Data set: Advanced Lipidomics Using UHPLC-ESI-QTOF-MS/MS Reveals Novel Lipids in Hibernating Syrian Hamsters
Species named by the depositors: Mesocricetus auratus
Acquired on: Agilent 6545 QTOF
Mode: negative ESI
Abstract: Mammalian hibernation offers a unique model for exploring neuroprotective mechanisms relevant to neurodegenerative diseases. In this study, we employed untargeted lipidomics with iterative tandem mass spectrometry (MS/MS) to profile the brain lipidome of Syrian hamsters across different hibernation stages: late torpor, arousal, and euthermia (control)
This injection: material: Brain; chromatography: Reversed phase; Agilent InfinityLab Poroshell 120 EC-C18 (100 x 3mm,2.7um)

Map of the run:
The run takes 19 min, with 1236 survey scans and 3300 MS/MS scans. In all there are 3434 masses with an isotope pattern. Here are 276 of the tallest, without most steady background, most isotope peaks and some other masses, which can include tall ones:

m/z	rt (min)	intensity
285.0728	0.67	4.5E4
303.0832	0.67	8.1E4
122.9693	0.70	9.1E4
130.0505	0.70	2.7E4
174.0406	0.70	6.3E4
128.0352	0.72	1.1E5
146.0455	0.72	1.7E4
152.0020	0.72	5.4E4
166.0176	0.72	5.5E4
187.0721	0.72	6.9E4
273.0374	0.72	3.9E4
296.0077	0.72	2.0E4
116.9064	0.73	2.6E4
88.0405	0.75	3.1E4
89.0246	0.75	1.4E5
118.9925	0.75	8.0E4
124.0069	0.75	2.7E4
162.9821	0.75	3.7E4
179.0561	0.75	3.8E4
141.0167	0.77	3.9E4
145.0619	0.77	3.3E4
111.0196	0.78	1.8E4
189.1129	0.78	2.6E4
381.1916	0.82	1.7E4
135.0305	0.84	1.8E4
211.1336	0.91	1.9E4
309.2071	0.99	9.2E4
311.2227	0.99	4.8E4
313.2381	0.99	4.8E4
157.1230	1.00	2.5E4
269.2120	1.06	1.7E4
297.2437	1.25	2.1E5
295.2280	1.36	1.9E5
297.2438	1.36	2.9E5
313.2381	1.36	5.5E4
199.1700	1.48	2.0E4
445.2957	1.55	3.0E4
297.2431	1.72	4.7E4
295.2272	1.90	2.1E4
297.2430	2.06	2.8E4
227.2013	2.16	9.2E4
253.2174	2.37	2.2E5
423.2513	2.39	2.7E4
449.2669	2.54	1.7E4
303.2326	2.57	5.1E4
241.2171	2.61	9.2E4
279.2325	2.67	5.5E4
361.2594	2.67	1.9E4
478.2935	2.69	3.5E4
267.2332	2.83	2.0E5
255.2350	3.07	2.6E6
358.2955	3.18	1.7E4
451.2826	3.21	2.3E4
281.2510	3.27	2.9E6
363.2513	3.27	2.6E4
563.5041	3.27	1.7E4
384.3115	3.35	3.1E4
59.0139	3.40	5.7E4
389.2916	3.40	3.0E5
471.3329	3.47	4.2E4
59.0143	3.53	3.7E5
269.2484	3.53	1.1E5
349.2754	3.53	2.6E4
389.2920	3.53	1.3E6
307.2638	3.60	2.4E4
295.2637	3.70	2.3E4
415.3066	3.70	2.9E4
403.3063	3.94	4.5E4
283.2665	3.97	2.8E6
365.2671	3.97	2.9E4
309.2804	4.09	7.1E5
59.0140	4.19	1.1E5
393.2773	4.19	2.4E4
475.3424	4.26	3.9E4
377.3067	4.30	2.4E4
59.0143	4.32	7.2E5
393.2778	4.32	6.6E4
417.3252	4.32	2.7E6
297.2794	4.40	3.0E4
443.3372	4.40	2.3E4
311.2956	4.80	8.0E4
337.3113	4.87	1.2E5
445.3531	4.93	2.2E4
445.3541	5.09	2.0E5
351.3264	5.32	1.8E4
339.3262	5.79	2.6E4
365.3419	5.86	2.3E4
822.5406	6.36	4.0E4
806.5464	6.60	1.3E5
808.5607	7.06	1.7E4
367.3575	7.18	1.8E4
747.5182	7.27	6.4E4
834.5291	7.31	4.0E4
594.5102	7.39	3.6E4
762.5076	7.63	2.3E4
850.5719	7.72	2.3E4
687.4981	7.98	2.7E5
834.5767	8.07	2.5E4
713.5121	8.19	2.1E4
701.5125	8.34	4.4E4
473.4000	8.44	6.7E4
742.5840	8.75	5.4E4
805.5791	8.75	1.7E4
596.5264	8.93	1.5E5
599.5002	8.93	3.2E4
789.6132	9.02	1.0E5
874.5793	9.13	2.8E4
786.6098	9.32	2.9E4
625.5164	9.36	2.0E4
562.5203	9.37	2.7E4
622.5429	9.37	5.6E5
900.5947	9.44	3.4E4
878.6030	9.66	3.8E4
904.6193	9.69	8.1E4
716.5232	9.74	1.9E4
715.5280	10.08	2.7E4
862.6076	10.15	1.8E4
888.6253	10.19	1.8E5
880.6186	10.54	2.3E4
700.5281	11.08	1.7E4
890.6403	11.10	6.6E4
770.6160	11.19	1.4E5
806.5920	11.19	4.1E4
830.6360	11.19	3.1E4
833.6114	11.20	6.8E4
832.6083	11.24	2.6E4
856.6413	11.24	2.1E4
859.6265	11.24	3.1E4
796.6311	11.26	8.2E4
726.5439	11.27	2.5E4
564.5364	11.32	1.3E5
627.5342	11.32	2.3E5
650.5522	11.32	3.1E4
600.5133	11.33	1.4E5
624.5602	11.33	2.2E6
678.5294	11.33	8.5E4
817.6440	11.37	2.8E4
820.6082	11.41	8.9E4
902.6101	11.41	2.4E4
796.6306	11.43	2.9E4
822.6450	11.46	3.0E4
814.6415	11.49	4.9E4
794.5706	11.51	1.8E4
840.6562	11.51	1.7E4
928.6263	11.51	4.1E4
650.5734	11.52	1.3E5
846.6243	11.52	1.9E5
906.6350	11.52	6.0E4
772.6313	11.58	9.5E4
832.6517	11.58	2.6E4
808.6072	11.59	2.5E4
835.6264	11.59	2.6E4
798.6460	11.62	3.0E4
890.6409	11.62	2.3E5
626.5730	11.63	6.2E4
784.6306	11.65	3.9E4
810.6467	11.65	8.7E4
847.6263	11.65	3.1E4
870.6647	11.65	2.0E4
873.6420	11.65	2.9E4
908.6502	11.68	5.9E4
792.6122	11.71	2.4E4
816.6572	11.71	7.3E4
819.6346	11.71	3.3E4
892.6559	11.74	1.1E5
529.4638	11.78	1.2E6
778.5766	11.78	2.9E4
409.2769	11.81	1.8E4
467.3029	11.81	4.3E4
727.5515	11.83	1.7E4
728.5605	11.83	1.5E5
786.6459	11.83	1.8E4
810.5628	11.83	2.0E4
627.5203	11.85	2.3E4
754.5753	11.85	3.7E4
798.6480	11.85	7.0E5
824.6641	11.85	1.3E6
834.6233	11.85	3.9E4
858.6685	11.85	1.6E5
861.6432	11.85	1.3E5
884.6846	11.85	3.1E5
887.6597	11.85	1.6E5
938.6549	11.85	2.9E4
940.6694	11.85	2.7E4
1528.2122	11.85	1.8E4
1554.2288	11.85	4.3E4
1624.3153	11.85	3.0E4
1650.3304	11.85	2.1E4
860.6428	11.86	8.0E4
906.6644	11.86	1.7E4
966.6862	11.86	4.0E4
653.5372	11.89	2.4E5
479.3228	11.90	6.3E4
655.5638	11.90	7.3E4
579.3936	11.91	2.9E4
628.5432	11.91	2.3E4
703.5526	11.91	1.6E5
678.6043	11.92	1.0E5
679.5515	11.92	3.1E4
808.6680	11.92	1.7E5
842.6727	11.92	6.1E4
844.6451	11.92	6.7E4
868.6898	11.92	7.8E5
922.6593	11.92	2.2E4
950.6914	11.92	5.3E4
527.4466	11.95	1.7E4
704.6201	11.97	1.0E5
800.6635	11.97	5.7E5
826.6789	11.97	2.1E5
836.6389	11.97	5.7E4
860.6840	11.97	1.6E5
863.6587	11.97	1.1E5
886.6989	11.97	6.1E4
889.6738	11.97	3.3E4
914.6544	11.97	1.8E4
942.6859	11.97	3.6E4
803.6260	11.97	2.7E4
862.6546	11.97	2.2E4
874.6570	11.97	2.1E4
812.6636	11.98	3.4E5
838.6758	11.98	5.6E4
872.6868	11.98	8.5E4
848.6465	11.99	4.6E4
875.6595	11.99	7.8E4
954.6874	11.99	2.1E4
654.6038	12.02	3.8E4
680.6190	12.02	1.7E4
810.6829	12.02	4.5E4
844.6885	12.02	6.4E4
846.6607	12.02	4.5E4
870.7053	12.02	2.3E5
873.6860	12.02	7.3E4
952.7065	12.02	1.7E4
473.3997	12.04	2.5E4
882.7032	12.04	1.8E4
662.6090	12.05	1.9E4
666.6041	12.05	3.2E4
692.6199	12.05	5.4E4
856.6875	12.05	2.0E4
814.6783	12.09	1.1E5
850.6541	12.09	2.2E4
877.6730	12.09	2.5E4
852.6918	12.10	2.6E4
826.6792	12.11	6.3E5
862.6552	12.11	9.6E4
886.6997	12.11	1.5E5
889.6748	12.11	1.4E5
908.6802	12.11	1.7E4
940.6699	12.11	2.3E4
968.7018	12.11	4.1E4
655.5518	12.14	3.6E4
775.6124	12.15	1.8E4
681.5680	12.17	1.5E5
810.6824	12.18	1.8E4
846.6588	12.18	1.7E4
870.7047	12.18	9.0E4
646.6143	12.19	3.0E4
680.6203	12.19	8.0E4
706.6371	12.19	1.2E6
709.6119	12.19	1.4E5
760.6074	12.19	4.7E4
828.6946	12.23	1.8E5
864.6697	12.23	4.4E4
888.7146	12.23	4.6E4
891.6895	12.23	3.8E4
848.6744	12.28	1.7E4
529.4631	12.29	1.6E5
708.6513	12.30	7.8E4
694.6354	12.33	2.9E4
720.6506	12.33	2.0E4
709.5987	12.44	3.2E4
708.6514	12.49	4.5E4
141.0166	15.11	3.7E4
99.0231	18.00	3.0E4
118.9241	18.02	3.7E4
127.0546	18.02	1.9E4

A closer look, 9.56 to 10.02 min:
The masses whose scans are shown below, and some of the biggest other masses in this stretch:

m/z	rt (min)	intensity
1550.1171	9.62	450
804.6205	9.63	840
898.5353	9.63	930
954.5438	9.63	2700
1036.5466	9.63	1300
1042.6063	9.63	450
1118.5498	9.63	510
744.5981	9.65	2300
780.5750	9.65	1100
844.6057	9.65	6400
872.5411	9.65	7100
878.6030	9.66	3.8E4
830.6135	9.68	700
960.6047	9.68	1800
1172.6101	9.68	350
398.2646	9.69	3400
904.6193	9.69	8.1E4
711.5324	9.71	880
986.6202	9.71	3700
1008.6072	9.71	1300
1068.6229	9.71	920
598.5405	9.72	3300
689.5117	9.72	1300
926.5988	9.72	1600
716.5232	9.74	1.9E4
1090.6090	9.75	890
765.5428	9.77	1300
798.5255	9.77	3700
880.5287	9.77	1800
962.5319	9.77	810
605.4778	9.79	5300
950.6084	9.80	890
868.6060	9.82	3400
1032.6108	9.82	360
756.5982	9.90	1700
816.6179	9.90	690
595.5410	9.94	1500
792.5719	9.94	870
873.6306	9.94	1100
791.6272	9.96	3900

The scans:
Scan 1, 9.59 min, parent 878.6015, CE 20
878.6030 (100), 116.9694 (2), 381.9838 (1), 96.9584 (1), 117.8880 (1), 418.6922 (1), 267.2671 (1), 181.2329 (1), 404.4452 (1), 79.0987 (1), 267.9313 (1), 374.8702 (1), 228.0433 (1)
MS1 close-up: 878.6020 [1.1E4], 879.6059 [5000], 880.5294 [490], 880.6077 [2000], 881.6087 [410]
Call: Ion formula probably C46H88NO12S-.

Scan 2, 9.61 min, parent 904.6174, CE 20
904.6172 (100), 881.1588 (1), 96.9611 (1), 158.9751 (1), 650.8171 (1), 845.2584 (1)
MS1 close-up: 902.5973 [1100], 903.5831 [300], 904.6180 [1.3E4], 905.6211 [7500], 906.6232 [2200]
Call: Ion formula probably C48H90NO12S-.

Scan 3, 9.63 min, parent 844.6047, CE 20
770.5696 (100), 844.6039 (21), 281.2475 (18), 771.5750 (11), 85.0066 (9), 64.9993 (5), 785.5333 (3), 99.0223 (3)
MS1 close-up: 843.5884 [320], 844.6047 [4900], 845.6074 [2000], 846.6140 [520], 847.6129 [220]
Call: Probably PC 36:2, C44H84NO8P, as [M+CH3COO]-. Estimated probability 0.86.
Annotated peaks: 85.0066 = H6O3P- | 281.2475 = C18H33O2- | 770.5696 = C43H81NO8P- (loss of C3H6O2) | 844.6039 = precursor

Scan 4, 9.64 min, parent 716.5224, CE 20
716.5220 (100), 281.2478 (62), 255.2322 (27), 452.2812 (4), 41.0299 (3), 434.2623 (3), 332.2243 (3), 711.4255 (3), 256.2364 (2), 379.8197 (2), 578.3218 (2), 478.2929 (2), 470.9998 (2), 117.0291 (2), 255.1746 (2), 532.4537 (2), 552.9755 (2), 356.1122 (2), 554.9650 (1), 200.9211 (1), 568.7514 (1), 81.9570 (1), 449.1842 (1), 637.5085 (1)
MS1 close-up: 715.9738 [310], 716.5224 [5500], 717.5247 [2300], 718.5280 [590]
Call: A weak lead: PE 34:1, C39H76NO8P, [M-H]-. A better scan would help confirm this. Estimated probability 0.51.
Annotated peaks: 255.2322 = C16H31O2- | 281.2478 = C18H33O2- | 716.5220 = precursor

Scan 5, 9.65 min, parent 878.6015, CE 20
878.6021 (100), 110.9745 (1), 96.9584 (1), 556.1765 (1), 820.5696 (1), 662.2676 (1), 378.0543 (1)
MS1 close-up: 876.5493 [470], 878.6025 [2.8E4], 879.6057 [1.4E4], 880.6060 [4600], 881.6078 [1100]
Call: Ion formula probably C46H88NO12S-.

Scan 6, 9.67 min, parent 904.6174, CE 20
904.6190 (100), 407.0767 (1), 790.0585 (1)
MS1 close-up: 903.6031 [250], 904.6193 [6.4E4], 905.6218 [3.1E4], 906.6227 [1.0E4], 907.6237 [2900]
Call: Ion formula probably C48H90NO12S-. A better scan would help confirm this.

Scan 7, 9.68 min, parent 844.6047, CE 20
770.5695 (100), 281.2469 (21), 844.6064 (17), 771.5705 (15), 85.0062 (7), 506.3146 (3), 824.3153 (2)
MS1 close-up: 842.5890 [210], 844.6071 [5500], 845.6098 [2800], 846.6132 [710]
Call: The fragments point to phosphatidylcholine: PC 18:1_18:1, C44H84NO8P, [M+CH3COO]-. Chain lengths come from the fragments; sn-positions and double-bond positions are open.
Annotated peaks: 85.0062 = H6O3P- | 281.2469 = C18H33O2- | 770.5695 = C43H81NO8P- (loss of C3H6O2) | 844.6064 = precursor

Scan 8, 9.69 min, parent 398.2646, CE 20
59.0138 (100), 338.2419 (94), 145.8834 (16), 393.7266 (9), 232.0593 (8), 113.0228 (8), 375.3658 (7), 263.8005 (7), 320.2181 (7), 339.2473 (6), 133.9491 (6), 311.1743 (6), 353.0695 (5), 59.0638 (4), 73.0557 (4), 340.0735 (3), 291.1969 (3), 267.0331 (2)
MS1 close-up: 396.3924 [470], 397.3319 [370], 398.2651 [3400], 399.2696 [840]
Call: Ion formula probably C20H36N3O5-. A better scan would help confirm this.

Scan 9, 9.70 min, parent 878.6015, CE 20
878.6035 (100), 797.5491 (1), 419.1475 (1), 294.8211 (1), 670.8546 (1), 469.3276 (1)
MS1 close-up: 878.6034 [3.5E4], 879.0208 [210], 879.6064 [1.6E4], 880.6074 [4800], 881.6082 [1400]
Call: Ion formula probably C46H88NO12S-. A better scan would help confirm this.

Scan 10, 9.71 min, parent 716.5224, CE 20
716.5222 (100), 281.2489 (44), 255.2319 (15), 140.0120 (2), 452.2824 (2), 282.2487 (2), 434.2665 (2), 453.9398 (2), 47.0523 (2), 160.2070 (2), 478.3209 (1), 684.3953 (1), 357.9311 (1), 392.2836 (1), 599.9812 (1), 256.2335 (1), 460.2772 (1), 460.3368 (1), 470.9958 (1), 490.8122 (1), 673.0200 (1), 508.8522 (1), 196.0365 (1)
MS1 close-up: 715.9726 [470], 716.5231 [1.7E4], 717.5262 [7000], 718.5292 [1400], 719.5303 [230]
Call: Fragments are those of a phosphatidylethanolamine. Mass fits PE 16:0_18:1, C39H76NO8P, as [M-H]-.
Annotated peaks: 140.0120 = C2H7NO4P- | 255.2319 = C16H31O2- | 281.2489 = C18H33O2- | 716.5222 = precursor

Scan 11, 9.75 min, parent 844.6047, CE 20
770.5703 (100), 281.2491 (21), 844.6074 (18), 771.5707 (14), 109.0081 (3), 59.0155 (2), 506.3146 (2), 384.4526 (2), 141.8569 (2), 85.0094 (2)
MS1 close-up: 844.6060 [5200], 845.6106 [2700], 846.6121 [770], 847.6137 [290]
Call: PC 18:1_18:1, C44H84NO8P, [M+CH3COO]-; phosphatidylcholine by its class-specific fragments.
Annotated peaks: 281.2491 = C18H33O2- | 770.5703 = C43H81NO8P- (loss of C3H6O2) | 844.6074 = precursor

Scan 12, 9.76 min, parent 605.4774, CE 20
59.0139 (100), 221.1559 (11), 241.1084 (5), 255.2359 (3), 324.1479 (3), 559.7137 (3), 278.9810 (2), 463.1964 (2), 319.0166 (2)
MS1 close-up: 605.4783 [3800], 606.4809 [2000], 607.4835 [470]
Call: Ion formula probably C37H65O6-. Estimated probability 0.81.
Annotated peaks: 59.0139 = C2H3O2- | 241.1084 = C12H17O5-

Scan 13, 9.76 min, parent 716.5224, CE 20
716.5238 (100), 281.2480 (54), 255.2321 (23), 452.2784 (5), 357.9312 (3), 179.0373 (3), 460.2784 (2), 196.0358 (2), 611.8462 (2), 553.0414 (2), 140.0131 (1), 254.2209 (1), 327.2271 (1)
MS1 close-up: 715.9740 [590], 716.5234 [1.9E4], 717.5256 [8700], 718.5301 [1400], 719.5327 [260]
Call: Ion formula C39H75NO8P-; adduct and structure open. Estimated probability 1.00. Class: Glycerophospholipids.
Annotated peaks: 255.2321 = C16H31O2- | 281.2480 = C18H33O2- | 452.2784 = C21H43NO7P- | 716.5238 = precursor

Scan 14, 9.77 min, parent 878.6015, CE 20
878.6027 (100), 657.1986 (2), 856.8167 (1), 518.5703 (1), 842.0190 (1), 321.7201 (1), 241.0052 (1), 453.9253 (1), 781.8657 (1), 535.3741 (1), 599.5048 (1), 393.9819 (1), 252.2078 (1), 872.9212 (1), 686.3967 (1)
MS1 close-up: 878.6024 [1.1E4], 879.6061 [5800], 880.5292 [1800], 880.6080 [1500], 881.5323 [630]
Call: Ion formula probably C46H88NO12S-.

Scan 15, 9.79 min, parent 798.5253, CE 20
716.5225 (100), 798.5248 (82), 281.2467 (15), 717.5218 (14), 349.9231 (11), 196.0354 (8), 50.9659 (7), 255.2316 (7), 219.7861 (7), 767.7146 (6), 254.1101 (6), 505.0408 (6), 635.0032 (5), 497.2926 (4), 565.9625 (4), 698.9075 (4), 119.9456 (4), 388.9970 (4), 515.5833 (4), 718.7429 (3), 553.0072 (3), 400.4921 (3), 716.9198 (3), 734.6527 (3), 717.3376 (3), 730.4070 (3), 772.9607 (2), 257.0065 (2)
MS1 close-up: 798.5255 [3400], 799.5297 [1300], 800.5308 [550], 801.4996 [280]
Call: Appears at about the same time as scan 10, and together they fit one molecule, C39H76NO8P, as [M-H]- there and [M-H+CH3COONa]- here. Without that clue: Probably PE 38:4;O2, C43H78NO10P, as [M-H]-. Estimated probability 0.75.
Annotated peaks: 255.2316 = C16H31O2- | 281.2467 = C18H33O2- | 716.5225 = C39H75NO8P- (loss of C4H2O2) | 798.5248 = precursor

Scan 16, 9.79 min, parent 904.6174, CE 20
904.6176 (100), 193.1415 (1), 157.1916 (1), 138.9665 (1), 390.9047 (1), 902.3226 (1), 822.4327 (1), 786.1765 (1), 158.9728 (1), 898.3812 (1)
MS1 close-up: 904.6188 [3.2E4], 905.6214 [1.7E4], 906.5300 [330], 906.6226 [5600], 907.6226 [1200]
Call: Ion formula probably C48H90NO12S-. A better scan would help confirm this.

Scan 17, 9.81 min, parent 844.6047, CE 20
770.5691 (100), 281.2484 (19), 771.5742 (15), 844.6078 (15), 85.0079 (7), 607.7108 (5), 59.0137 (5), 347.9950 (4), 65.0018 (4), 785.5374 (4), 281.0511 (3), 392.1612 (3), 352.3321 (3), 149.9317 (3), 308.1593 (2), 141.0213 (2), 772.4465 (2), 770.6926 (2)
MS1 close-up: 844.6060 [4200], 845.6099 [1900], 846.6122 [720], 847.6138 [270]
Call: Probably PC 36:2, C44H84NO8P, as [M+CH3COO]-. Estimated probability 0.84.
Annotated peaks: 59.0137 = C2H3O2- | 281.2484 = C18H33O2- | 770.5691 = C43H81NO8P- (loss of C3H6O2) | 844.6078 = precursor

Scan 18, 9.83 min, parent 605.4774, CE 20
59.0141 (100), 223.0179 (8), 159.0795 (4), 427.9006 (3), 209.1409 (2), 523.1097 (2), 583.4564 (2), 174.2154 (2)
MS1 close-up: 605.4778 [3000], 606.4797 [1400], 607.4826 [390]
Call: Ion formula probably C37H65O6-. Estimated probability 0.81.
Annotated peaks: 59.0141 = C2H3O2-

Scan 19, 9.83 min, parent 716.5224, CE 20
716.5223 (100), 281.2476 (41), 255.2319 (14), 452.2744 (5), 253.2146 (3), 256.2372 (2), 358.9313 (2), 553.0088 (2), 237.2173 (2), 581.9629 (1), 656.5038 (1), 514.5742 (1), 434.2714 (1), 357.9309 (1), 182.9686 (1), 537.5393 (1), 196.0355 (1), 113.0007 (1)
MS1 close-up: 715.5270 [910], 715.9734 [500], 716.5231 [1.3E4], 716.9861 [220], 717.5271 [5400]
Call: Probably PE 34:1, C39H76NO8P, as [M-H]-. A better scan would help confirm this. Estimated probability 0.70.
Annotated peaks: 255.2319 = C16H31O2- | 281.2476 = C18H33O2- | 716.5223 = precursor

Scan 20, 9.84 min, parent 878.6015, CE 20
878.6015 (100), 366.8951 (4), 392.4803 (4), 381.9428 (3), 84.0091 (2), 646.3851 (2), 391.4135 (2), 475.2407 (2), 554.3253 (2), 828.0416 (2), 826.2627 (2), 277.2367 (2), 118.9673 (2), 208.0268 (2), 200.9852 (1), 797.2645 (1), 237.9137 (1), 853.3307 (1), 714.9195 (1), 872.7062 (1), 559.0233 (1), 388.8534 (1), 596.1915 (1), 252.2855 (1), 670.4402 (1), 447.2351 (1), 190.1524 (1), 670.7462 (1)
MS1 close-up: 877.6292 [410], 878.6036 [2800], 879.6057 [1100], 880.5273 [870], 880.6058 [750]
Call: Ion formula probably C46H88NO12S-. A better scan would help confirm this.

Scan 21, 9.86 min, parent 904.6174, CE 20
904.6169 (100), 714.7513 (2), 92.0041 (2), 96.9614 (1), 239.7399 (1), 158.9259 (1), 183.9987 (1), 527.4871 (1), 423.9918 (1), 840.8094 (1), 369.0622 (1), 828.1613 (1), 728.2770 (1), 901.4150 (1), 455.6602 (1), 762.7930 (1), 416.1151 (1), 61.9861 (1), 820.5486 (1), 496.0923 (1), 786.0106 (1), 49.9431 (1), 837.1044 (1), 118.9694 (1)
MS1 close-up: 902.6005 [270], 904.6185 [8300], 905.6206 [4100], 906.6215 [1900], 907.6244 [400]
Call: Ion formula probably C48H90NO12S-.

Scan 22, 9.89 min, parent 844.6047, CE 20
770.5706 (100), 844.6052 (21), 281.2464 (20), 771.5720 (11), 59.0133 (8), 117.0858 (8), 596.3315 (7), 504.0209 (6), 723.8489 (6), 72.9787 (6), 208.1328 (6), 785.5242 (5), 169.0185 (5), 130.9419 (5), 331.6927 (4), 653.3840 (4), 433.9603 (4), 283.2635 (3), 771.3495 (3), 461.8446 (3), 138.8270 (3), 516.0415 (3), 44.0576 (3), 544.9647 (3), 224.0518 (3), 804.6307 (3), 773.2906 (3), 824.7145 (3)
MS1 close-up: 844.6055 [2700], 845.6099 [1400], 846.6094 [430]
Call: Lipid: PC 18:1_18:1 (C44H84NO8P, [M+CH3COO]-).
Annotated peaks: 59.0133 = C2H3O2- | 770.5706 = C43H81NO8P- (loss of C3H6O2) | 844.6052 = precursor

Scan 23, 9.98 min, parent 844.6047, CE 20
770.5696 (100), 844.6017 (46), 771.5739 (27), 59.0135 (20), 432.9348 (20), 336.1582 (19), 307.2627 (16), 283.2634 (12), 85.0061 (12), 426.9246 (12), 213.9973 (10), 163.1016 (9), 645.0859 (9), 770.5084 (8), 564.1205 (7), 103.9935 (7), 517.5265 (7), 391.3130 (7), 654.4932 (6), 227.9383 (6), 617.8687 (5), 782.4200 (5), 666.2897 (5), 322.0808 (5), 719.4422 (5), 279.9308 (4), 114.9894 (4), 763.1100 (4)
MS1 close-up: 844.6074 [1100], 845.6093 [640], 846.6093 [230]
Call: Ion formula C46H87NO10P-; adduct and structure open. Estimated probability 0.96. Class: Glycerophospholipids.
Annotated peaks: 59.0135 = C2H3O2- | 85.0061 = H6O3P- | 283.2634 = C18H35O2- | 307.2627 = C20H35O2- | 770.5696 = C43H81NO8P- (loss of C3H6O2) | 844.6017 = precursor

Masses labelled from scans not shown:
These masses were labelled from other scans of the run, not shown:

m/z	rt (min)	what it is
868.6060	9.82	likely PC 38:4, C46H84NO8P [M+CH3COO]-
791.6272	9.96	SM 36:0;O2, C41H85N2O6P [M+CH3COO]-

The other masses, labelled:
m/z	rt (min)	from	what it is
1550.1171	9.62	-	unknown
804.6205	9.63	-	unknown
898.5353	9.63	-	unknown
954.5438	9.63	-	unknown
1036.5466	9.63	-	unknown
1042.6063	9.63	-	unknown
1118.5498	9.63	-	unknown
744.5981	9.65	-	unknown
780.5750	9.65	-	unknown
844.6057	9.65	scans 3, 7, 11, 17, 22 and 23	likely PC 36:2, C44H84NO8P [M+CH3COO]-
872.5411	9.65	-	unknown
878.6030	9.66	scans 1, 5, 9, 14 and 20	tentatively C46H88NO12S-
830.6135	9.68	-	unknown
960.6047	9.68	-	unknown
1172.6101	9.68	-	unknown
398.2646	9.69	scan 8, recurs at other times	tentatively C20H36N3O5- (perhaps background, or a peak's tail)
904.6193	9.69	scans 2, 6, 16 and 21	tentatively C48H90NO12S-, which with 926.5988 and 986.6202 fits [M-H]- of C48H91NO12S
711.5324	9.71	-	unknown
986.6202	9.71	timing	probably [M-H+CH3COONa]- of the molecule that gives 904.6193 (tentatively C48H91NO12S)
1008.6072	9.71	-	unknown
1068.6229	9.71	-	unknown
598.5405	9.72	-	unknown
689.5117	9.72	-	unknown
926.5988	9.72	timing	probably [M+Na-2H]- of the molecule that gives 904.6193 (tentatively C48H91NO12S)
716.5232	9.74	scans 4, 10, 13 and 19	PE 16:0_18:1, C39H76NO8P [M-H]-
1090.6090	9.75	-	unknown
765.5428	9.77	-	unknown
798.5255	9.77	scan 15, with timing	likely PE 38:4;O2, C43H78NO10P [M-H]-, though it may just be [M-H+CH3COONa]- of the molecule that gives 716.5232 (PE 16:0_18:1)
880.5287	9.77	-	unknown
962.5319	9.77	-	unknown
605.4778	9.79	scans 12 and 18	tentatively C37H65O6-
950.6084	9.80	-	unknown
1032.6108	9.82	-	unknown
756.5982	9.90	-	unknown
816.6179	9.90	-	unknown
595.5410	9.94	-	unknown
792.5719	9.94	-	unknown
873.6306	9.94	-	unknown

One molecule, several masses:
- At 9.69 min, 3 masses probably come from one molecule, C48H91NO12S: 904.6193 [M-H]-, 926.5988 [M+Na-2H]- and 986.6202 [M-H+CH3COONa]-.